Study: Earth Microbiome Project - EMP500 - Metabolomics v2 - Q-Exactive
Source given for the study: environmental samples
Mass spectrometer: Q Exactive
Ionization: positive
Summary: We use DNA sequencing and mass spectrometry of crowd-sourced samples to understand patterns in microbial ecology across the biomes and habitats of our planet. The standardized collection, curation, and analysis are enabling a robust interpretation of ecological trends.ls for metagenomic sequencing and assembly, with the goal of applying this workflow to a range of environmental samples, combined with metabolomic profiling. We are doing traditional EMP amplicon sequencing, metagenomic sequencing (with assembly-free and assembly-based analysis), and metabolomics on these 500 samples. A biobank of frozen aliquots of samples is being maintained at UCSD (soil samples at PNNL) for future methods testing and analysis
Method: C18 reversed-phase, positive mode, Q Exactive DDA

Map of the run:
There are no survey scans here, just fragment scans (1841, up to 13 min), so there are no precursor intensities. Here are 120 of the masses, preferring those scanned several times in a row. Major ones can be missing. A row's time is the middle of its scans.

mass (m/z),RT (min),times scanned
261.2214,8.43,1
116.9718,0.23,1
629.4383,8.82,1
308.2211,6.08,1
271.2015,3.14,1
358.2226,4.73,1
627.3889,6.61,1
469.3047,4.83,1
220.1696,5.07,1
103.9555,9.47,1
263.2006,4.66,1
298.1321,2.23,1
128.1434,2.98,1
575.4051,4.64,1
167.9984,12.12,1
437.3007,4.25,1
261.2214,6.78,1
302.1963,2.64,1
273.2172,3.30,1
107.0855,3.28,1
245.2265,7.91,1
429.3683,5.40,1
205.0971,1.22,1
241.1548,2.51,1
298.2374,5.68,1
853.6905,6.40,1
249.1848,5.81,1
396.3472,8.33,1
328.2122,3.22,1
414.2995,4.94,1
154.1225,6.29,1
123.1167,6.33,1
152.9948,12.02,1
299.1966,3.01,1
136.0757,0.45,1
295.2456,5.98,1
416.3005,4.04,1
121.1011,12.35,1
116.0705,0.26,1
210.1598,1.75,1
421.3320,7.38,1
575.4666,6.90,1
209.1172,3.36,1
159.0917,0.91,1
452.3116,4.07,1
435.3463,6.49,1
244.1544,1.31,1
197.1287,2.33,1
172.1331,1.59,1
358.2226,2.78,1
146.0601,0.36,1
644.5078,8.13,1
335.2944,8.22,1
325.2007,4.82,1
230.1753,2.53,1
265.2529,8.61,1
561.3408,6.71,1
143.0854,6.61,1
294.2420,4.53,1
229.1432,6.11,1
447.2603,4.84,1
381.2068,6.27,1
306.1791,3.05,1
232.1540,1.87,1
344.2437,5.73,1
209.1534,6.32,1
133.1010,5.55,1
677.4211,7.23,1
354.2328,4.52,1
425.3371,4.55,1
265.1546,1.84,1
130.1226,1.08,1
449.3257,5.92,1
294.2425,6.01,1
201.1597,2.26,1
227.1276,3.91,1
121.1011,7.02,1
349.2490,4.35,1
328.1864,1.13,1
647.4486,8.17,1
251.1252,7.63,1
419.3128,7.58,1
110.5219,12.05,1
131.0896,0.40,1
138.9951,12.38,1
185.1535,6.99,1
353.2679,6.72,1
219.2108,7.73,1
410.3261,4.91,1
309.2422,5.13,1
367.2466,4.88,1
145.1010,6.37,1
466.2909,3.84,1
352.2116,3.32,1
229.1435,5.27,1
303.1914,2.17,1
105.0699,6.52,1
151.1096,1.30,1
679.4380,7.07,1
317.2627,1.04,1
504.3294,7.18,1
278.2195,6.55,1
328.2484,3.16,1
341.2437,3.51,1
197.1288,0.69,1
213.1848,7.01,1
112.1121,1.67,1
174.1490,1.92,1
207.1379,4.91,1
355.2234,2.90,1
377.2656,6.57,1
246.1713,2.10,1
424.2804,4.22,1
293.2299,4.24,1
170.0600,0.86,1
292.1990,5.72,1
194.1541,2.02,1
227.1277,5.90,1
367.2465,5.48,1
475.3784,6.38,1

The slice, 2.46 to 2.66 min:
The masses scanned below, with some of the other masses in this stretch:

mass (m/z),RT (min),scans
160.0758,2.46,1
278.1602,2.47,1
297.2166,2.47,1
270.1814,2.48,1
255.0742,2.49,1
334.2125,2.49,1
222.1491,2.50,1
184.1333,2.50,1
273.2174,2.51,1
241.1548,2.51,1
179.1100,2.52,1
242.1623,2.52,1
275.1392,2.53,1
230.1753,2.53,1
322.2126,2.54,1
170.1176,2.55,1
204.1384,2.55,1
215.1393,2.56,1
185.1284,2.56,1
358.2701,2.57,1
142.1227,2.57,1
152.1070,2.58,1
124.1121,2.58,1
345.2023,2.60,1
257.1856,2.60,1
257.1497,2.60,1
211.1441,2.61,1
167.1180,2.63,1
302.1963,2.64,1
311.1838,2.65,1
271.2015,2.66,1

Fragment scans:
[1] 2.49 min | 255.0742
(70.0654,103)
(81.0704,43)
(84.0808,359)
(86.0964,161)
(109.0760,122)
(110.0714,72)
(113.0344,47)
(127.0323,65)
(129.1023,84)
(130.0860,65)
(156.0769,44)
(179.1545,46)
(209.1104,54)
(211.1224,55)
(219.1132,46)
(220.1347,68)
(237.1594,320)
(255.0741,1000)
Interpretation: Best ion formula, uncertain: C9H16KN2O4+. Another ion of the same compound would help confirm this.
Peak formulas, by exact mass:
- 70.0654 = C4H8N+
- 81.0704 = C6H9+
- 84.0808 = C5H10N+
- 86.0964 = C5H12N+
- 109.0760 = C6H9N2+
- 113.0344 = C4H5N2O2+
- 129.1023 = C6H13N2O+
- 130.0860 = C6H12NO2+
- 255.0741 = C9H16KN2O4+ (precursor)

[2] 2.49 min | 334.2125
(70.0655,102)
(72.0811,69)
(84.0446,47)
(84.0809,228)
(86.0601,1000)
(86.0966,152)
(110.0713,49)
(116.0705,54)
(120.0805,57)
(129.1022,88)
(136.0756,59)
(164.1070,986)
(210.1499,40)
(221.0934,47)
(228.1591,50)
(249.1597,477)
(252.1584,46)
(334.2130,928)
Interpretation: Likely formula C18H27N3O3 ([M+H]+, ion C18H28N3O3+).
Peak formulas, by exact mass:
- 70.0655 = C4H8N+
- 72.0811 = C4H10N+
- 84.0446 = C4H6NO+
- 84.0809 = C5H10N+
- 86.0601 = C4H8NO+
- 86.0966 = C5H12N+
- 110.0713 = C5H8N3+
- 116.0705 = C5H10NO2+
- 120.0805 = C8H10N+
- 129.1022 = C6H13N2O+
- 136.0756 = C8H10NO+
- 164.1070 = C10H14NO+
- 228.1591 = C12H22NO3+
- 249.1597 = C14H21N2O2+ (loss of C4H7NO)
- 252.1584 = C14H22NO3+ (loss of C4H6N2)
- 334.2130 = C18H28N3O3+ (precursor)

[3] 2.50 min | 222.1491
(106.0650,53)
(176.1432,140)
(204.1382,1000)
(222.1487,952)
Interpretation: Ion formula C13H20NO2+; adduct and structure open.
Peak formulas, by exact mass:
- 106.0650 = C7H8N+
- 176.1432 = C12H18N+ (loss of CH2O2)
- 204.1382 = C13H18NO+ (loss of H2O)
- 222.1487 = C13H20NO2+ (precursor)

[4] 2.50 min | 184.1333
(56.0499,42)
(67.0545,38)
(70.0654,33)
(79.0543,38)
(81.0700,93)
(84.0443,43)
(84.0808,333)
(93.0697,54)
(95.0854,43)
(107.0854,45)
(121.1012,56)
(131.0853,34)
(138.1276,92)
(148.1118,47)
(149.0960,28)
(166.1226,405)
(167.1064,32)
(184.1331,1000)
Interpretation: Ion formula C10H18NO2+; adduct and structure open.
Peak formulas, by exact mass:
- 56.0499 = C3H6N+
- 67.0545 = C5H7+
- 70.0654 = C4H8N+
- 79.0543 = C6H7+
- 81.0700 = C6H9+
- 84.0443 = C4H6NO+
- 84.0808 = C5H10N+
- 93.0697 = C7H9+ (loss of C3H9NO2)
- 95.0854 = C7H11+ (loss of C3H7NO2)
- 107.0854 = C8H11+ (loss of C2H7NO2)
- 131.0853 = C10H11+ (loss of 2 H2O + NH3)
- 138.1276 = C9H16N+ (loss of CH2O2)
- 148.1118 = C10H14N+ (loss of 2 H2O)
- 149.0960 = C10H13O+ (loss of H2O + NH3)
- 166.1226 = C10H16NO+ (loss of H2O)
- 167.1064 = C10H15O2+ (loss of NH3)
- 184.1331 = C10H18NO2+ (precursor)

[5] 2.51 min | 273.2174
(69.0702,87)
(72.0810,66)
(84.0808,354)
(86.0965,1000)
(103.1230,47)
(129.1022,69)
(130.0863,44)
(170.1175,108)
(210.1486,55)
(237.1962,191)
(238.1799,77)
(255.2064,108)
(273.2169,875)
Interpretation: Likely formula C14H28N2O3 ([M+H]+, ion C14H29N2O3+). Class: Fatty Acyls.
Ranked candidates for C14H28N2O3 [M+H]+:
- NCCCCCNC(=O)CCCCCCCC(=O)O (in silico) 20%
- none of these 80%
Peak formulas, by exact mass:
- 69.0702 = C5H9+
- 72.0810 = C4H10N+
- 84.0808 = C5H10N+
- 86.0965 = C5H12N+
- 103.1230 = C5H15N2+
- 129.1022 = C6H13N2O+
- 130.0863 = C6H12NO2+
- 170.1175 = C9H16NO2+
- 210.1486 = C12H20NO2+
- 237.1962 = C14H25N2O+ (loss of 2 H2O)
- 238.1799 = C14H24NO2+ (loss of H2O + NH3)
- 255.2064 = C14H27N2O2+ (loss of H2O)
- 273.2169 = C14H29N2O3+ (precursor)

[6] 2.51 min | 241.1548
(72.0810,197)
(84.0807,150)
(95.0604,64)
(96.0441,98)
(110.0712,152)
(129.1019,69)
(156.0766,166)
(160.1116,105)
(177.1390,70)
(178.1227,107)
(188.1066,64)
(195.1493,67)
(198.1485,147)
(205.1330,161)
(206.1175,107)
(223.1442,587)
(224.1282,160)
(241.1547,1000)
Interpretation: Ion formula C12H21N2O3+; adduct and structure open.
Peak formulas, by exact mass:
- 72.0810 = C4H10N+
- 84.0807 = C5H10N+
- 95.0604 = C5H7N2+
- 96.0441 = C5H6NO+
- 129.1019 = C6H13N2O+
- 160.1116 = C11H14N+
- 177.1390 = C11H17N2+ (loss of CH2O2 + H2O)
- 178.1227 = C11H16NO+ (loss of CH5NO2)
- 188.1066 = C12H14NO+ (loss of 2 H2O + NH3)
- 195.1493 = C11H19N2O+ (loss of CH2O2)
- 198.1485 = C11H20NO2+ (loss of HNCO)
- 205.1330 = C12H17N2O+ (loss of 2 H2O)
- 206.1175 = C12H16NO2+ (loss of H2O + NH3)
- 223.1442 = C12H19N2O2+ (loss of H2O)
- 224.1282 = C12H18NO3+ (loss of NH3)
- 241.1547 = C12H21N2O3+ (precursor)

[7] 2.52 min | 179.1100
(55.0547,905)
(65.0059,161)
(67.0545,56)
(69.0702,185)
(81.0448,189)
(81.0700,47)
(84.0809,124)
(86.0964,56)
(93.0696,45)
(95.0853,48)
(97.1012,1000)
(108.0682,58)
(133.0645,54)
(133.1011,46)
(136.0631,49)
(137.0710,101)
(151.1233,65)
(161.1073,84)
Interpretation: Formula: undetermined. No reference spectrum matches.

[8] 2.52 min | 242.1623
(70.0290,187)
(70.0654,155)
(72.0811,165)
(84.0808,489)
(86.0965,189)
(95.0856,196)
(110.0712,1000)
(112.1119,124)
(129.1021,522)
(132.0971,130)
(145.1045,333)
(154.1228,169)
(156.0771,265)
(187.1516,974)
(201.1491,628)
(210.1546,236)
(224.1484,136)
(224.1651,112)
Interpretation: Low-mass fragments fit 156.0771 C6H10N3O2+, 129.1021 C6H13N2O+, 112.1119 C7H14N+, 110.0712 C5H8N3+, 95.0856 C7H11+, 86.0965 C5H12N+, 84.0808 C5H10N+, 72.0811 C4H10N+, 70.0654 C4H8N+. Formula: undetermined. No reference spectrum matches.

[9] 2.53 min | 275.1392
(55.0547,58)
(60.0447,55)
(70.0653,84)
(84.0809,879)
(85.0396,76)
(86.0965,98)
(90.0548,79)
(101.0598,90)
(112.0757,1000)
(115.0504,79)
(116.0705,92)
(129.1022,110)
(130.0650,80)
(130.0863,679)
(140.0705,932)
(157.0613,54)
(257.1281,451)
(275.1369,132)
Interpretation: Likely formula C15H18N2O3 ([M+H]+, ion C15H19N2O3+).
Ranked candidates for C15H18N2O3 [M+H]+:
- O=C(O)CCCCNCC(=O)c1c[nH]c2ccccc12 (in silico) 10%
- none of these 90%
Peak formulas, by exact mass:
- 55.0547 = C4H7+
- 60.0447 = C2H6NO+
- 70.0653 = C4H8N+
- 84.0809 = C5H10N+
- 85.0396 = C3H5N2O+
- 86.0965 = C5H12N+
- 90.0548 = C3H8NO2+
- 101.0598 = C5H9O2+
- 112.0757 = C6H10NO+
- 115.0504 = C4H7N2O2+
- 116.0705 = C5H10NO2+
- 129.1022 = C6H13N2O+
- 130.0650 = C9H8N+
- 130.0863 = C6H12NO2+
- 140.0705 = C7H10NO2+
- 157.0613 = C6H9N2O3+
- 257.1281 = C15H17N2O2+ (loss of H2O)
- 275.1369 = C15H19N2O3+ (precursor)

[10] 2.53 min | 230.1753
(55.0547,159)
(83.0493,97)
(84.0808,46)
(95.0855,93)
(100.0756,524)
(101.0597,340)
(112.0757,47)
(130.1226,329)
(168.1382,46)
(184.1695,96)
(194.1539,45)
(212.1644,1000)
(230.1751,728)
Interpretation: Ion formula C12H24NO3+; adduct and structure open.
Peak formulas, by exact mass:
- 55.0547 = C4H7+
- 83.0493 = C5H7O+
- 84.0808 = C5H10N+
- 95.0855 = C7H11+
- 100.0756 = C5H10NO+
- 101.0597 = C5H9O2+
- 112.0757 = C6H10NO+
- 130.1226 = C7H16NO+
- 168.1382 = C10H18NO+ (loss of C2H6O2)
- 184.1695 = C11H22NO+ (loss of CH2O2)
- 194.1539 = C12H20NO+ (loss of 2 H2O)
- 212.1644 = C12H22NO2+ (loss of H2O)
- 230.1751 = C12H24NO3+ (precursor)

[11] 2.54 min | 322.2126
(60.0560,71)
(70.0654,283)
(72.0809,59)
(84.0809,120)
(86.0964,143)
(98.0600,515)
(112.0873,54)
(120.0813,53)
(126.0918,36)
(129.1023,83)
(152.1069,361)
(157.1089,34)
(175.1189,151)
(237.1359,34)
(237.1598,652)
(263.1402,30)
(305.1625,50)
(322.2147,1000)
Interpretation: Formula candidates: C17H28N3O3+ 0.75. If right, neutral C17H27N3O3, [M+H]+. Under C17H28N3O3+: assigned ions: 237.1598 C13H21N2O2+, 152.1069 C9H14NO+, 129.1023 C6H13N2O+, 126.0918 C7H12NO+, 120.0813 C8H10N+, 112.0873 C5H10N3+, 98.0600 C5H8NO+, 86.0964 C5H12N+, 84.0809 C5H10N+, 72.0809 C4H10N+, 70.0654 C4H8N+. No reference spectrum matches.

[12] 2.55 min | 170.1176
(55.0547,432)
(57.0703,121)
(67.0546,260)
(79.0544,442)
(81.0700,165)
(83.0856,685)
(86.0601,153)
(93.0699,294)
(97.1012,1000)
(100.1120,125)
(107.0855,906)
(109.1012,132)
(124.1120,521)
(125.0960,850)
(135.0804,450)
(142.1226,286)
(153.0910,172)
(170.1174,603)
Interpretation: Level 3: related to the [M+H-H2O]+ ion of Azelaic acid, O=C(O)CCCCCCCC(=O)O, with +HN -O (-0.9840 Da). That gives C9H16NO2+. The scaffold is a hypothesis.
Peak formulas, by exact mass:
- 55.0547 = C4H7+
- 67.0546 = C5H7+
- 79.0544 = C6H7+ (loss of C3H9NO2)
- 81.0700 = C6H9+ (loss of C3H7NO2)
- 83.0856 = C6H11+ (loss of C3H5NO2)
- 86.0601 = C4H8NO+ (loss of C5H8O)
- 93.0699 = C7H9+ (loss of C2H7NO2)
- 97.1012 = C7H13+ (loss of C2H3NO2)
- 100.1120 = C6H14N+ (loss of C3H2O2)
- 107.0855 = C8H11+ (loss of CH5NO2)
- 124.1120 = C8H14N+ (loss of CH2O2)
- 125.0960 = C8H13O+ (loss of CH3NO)
- 135.0804 = C9H11O+ (loss of H2O + NH3)
- 170.1174 = C9H16NO2+ (precursor)

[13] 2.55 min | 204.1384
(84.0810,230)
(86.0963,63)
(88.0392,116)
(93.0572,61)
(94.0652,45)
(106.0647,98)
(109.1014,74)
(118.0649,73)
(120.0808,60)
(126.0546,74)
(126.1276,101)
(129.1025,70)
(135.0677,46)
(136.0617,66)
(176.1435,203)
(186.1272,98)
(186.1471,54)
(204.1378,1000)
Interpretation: Ion formula C13H18NO+; adduct and structure open.
Ranked candidates for C13H19NO2 [M+H-H2O]+:
- 8-pyridin-2-yloctanoic acid, O=C(O)CCCCCCCc1ccccn1 41%
- none of these 59%
Peak formulas, by exact mass:
- 84.0810 = C5H10N+
- 86.0963 = C5H12N+
- 93.0572 = C6H7N+•
- 94.0652 = C6H8N+
- 106.0647 = C7H8N+ (loss of C6H10O)
- 109.1014 = C8H13+ (loss of C5H5NO)
- 118.0649 = C8H8N+ (loss of C5H10O)
- 120.0808 = C8H10N+ (loss of C5H8O)
- 135.0677 = C8H9NO+•
- 176.1435 = C12H18N+ (loss of CO)
- 186.1272 = C13H16N+ (loss of H2O)
- 204.1378 = C13H18NO+ (precursor)

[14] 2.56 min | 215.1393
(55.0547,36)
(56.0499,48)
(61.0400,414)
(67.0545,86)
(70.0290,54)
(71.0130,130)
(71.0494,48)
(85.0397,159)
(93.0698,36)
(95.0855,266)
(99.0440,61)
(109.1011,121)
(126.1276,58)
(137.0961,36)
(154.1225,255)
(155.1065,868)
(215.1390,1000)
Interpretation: Ion formula C10H19N2O3+; adduct and structure open. Possibly formed in the source.
Peak formulas, by exact mass:
- 55.0547 = C4H7+
- 56.0499 = C3H6N+
- 67.0545 = C5H7+
- 70.0290 = C3H4NO+
- 71.0130 = C3H3O2+
- 71.0494 = C4H7O+
- 85.0397 = C3H5N2O+
- 93.0698 = C7H9+
- 95.0855 = C7H11+
- 99.0440 = C5H7O2+
- 109.1011 = C8H13+
- 126.1276 = C8H16N+ (loss of C2H3NO3)
- 137.0961 = C9H13O+ (loss of CH6N2O2)
- 154.1225 = C9H16NO+ (loss of CH3NO2)
- 155.1065 = C9H15O2+ (loss of CH4N2O)
- 215.1390 = C10H19N2O3+ (precursor)

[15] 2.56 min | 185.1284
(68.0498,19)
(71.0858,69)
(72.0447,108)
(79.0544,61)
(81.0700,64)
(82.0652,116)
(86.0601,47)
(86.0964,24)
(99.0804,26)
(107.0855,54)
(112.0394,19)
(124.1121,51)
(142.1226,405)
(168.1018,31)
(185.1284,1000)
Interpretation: Ion formula C9H17N2O2+; adduct and structure open.
Peak formulas, by exact mass:
- 68.0498 = C4H6N+
- 71.0858 = C5H11+
- 72.0447 = C3H6NO+
- 79.0544 = C6H7+
- 81.0700 = C6H9+
- 82.0652 = C5H8N+
- 86.0601 = C4H8NO+ (loss of C5H9NO)
- 86.0964 = C5H12N+ (loss of C4H5NO2)
- 99.0804 = C6H11O+ (loss of C3H6N2O)
- 107.0855 = C8H11+ (loss of CH6N2O2)
- 112.0394 = C5H6NO2+ (loss of C4H11N)
- 124.1121 = C8H14N+ (loss of CH3NO2)
- 142.1226 = C8H16NO+ (loss of HNCO)
- 168.1018 = C9H14NO2+ (loss of NH3)
- 185.1284 = C9H17N2O2+ (precursor)

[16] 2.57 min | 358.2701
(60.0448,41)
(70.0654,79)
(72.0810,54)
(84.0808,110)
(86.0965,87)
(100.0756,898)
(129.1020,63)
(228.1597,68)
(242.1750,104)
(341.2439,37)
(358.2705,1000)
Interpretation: Likely formula C18H35N3O4 ([M+H]+, ion C18H36N3O4+).
Ranked candidates for C18H35N3O4 [M+H]+:
- CC(=O)NCCCNCCCCNC(=O)CCCCCCCC(=O)O (in silico) 22%
- none of these 78%
Peak formulas, by exact mass:
- 60.0448 = C2H6NO+
- 70.0654 = C4H8N+
- 72.0810 = C4H10N+
- 84.0808 = C5H10N+
- 86.0965 = C5H12N+
- 100.0756 = C5H10NO+
- 129.1020 = C6H13N2O+
- 228.1597 = C12H22NO3+
- 242.1750 = C13H24NO3+
- 341.2439 = C18H33N2O4+ (loss of NH3)
- 358.2705 = C18H36N3O4+ (precursor)

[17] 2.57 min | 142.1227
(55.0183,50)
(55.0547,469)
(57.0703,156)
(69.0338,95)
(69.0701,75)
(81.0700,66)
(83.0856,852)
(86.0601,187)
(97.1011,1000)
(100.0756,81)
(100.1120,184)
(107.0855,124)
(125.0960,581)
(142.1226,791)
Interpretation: Ion formula C8H16NO+; adduct and structure open.
Peak formulas, by exact mass:
- 55.0183 = C3H3O+ (loss of C5H13N)
- 55.0547 = C4H7+ (loss of C4H9NO)
- 57.0703 = C4H9+ (loss of C4H7NO)
- 69.0338 = C4H5O+ (loss of C4H11N)
- 69.0701 = C5H9+ (loss of C3H7NO)
- 81.0700 = C6H9+ (loss of C2H7NO)
- 83.0856 = C6H11+ (loss of C2H5NO)
- 86.0601 = C4H8NO+ (loss of C4H8)
- 97.1011 = C7H13+ (loss of CH3NO)
- 100.0756 = C5H10NO+ (loss of C3H6)
- 100.1120 = C6H14N+ (loss of C2H2O)
- 107.0855 = C8H11+ (loss of H2O + NH3)
- 125.0960 = C8H13O+ (loss of NH3)
- 142.1226 = C8H16NO+ (precursor)

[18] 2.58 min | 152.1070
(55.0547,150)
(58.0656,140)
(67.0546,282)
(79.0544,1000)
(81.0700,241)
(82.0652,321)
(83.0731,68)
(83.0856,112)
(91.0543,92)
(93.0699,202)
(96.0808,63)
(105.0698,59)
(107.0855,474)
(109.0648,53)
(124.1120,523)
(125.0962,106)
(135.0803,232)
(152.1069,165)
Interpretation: Ion formula C9H14NO+; adduct and structure open.
Peak formulas, by exact mass:
- 55.0547 = C4H7+ (loss of C5H7NO)
- 58.0656 = C3H8N+ (loss of C6H6O)
- 67.0546 = C5H7+ (loss of C4H7NO)
- 79.0544 = C6H7+ (loss of C3H7NO)
- 81.0700 = C6H9+ (loss of C3H5NO)
- 82.0652 = C5H8N+ (loss of C4H6O)
- 83.0856 = C6H11+ (loss of C3H3NO)
- 91.0543 = C7H7+ (loss of C2H7NO)
- 93.0699 = C7H9+ (loss of C2H5NO)
- 96.0808 = C6H10N+ (loss of C3H4O)
- 105.0698 = C8H9+ (loss of CH5NO)
- 107.0855 = C8H11+ (loss of CH3NO)
- 109.0648 = C7H9O+ (loss of C2H5N)
- 124.1120 = C8H14N+ (loss of CO)
- 125.0962 = C8H13O+ (loss of HCN)
- 135.0803 = C9H11O+ (loss of NH3)
- 152.1069 = C9H14NO+ (precursor)

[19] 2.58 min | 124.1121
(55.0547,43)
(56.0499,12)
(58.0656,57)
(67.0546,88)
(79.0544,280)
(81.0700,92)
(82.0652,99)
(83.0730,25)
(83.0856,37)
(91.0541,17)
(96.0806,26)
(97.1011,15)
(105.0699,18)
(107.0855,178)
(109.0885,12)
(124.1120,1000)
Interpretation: Ion formula C8H14N+; adduct and structure open.
Peak formulas, by exact mass:
- 55.0547 = C4H7+ (loss of C4H7N)
- 56.0499 = C3H6N+ (loss of C5H8)
- 58.0656 = C3H8N+ (loss of C5H6)
- 67.0546 = C5H7+ (loss of C3H7N)
- 79.0544 = C6H7+ (loss of C2H7N)
- 81.0700 = C6H9+ (loss of C2H5N)
- 82.0652 = C5H8N+ (loss of C3H6)
- 83.0856 = C6H11+ (loss of C2H3N)
- 96.0806 = C6H10N+ (loss of C2H4)
- 97.1011 = C7H13+ (loss of HCN)
- 107.0855 = C8H11+ (loss of NH3)
- 124.1120 = C8H14N+ (precursor)

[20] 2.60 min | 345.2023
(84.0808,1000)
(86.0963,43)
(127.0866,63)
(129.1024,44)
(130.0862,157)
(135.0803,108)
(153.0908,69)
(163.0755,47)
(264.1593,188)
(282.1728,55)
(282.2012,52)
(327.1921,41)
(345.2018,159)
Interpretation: Likely formula C16H28N2O6 ([M+H]+, ion C16H29N2O6+).
Peak formulas, by exact mass:
- 84.0808 = C5H10N+
- 86.0963 = C5H12N+
- 127.0866 = C6H11N2O+
- 129.1024 = C6H13N2O+
- 130.0862 = C6H12NO2+
- 135.0803 = C9H11O+
- 153.0908 = C9H13O2+
- 163.0755 = C10H11O2+
- 264.1593 = C15H22NO3+
- 327.1921 = C16H27N2O5+ (loss of H2O)
- 345.2018 = C16H29N2O6+ (precursor)

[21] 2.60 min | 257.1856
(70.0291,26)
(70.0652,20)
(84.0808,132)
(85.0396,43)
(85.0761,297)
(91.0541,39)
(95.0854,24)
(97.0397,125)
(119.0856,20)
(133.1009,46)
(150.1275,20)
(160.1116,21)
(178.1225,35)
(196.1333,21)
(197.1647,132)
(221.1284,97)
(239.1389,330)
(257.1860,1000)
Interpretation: Ion formula C13H25N2O3+; adduct and structure open. Class: Carboxylic acids and derivatives. This scan alone may not settle the call.
Peak formulas, by exact mass:
- 70.0291 = C3H4NO+
- 70.0652 = C4H8N+
- 84.0808 = C5H10N+
- 85.0396 = C3H5N2O+
- 85.0761 = C4H9N2+
- 91.0541 = C7H7+
- 95.0854 = C7H11+
- 97.0397 = C4H5N2O+
- 119.0856 = C9H11+
- 150.1275 = C10H16N+
- 160.1116 = C11H14N+
- 178.1225 = C11H16NO+
- 196.1333 = C11H18NO2+ (loss of C2H7NO)
- 197.1647 = C11H21N2O+ (loss of C2H4O2)
- 257.1860 = C13H25N2O3+ (precursor)

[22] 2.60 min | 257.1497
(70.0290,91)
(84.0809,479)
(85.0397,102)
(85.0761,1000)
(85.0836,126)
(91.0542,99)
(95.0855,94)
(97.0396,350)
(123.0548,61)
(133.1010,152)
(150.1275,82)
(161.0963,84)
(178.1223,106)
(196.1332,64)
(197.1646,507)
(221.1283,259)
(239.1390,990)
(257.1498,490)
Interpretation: Best ion formula, uncertain: C12H21N2O4+.
Ranked candidates for C12H20N2O4 [M+H]+:
- O=C(O)CCCCCCC1OCC2NC(=O)NC21 19%
- none of these 81%
Peak formulas, by exact mass:
- 70.0290 = C3H4NO+
- 84.0809 = C5H10N+
- 85.0397 = C3H5N2O+
- 85.0761 = C4H9N2+
- 91.0542 = C7H7+
- 95.0855 = C7H11+
- 97.0396 = C4H5N2O+
- 123.0548 = C6H7N2O+
- 150.1275 = C10H16N+
- 161.0963 = C11H13O+
- 178.1223 = C11H16NO+ (loss of CH5NO3)
- 196.1332 = C11H18NO2+ (loss of CH3NO2)
- 221.1283 = C12H17N2O2+ (loss of 2 H2O)
- 239.1390 = C12H19N2O3+ (loss of H2O)
- 257.1498 = C12H21N2O4+ (precursor)

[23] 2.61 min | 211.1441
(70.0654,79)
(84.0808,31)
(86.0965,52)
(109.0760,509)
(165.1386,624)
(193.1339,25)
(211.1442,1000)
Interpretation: Likely formula C11H18N2O2 ([M+H]+, ion C11H19N2O2+). Class: Carboxylic acids and derivatives.
Ranked candidates for C11H18N2O2 [M+H]+:
- Cyclo(proline-leucine), CC(C)CC1NC(=O)C2CCCN2C1=O 38%
- none of these 62%
Peak formulas, by exact mass:
- 70.0654 = C4H8N+
- 84.0808 = C5H10N+
- 86.0965 = C5H12N+
- 109.0760 = C6H9N2+
- 165.1386 = C10H17N2+ (loss of CH2O2)
- 193.1339 = C11H17N2O+ (loss of H2O)
- 211.1442 = C11H19N2O2+ (precursor)

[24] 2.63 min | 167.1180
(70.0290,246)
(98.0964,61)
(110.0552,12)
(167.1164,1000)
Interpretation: Likely formula C9H14N2O ([M+H]+, ion C9H15N2O+).
Ranked candidates for C9H14N2O [M+H]+:
- 2-pentyl-1H-pyrimidin-6-one, CCCCCc1nccc(=O)[nH]1 19%
- 2-(3-methylbutyl)-1H-pyrimidin-6-one, CC(C)CCc1nccc(=O)[nH]1 6%
- none of these 75%
Peak formulas, by exact mass:
- 70.0290 = C3H4NO+ (loss of C6H11N)
- 98.0964 = C6H12N+ (loss of C3H3NO)
- 167.1164 = C9H15N2O+ (precursor)

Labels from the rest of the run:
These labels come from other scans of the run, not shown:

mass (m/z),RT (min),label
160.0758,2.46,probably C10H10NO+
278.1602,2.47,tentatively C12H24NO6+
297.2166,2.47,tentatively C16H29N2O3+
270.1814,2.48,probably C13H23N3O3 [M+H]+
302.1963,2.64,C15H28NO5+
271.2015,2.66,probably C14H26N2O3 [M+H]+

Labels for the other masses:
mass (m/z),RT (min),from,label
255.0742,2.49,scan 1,tentatively C9H16KN2O4+
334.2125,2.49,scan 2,probably C18H27N3O3 [M+H]+
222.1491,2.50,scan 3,C13H20NO2+
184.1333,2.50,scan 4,C10H18NO2+
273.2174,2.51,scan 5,probably C14H28N2O3 [M+H]+
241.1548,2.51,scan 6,C12H21N2O3+
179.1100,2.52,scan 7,unknown
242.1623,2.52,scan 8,unknown
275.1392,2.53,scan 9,probably C15H18N2O3 [M+H]+
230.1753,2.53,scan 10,C12H24NO3+
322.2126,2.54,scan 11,unknown
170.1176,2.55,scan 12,C9H16NO2+
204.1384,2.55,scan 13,C13H18NO+
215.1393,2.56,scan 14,C10H19N2O3+
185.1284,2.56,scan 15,C9H17N2O2+
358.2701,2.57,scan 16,probably C18H35N3O4 [M+H]+
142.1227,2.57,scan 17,C8H16NO+
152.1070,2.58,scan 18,C9H14NO+
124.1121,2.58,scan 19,C8H14N+
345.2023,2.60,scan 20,probably C16H28N2O6 [M+H]+
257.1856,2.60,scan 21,probably C13H25N2O3+
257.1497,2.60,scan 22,tentatively C12H21N2O4+
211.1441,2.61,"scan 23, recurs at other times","probably C11H18N2O2 [M+H]+ (perhaps background, or a peak's tail)"
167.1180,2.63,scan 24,probably C9H14N2O [M+H]+
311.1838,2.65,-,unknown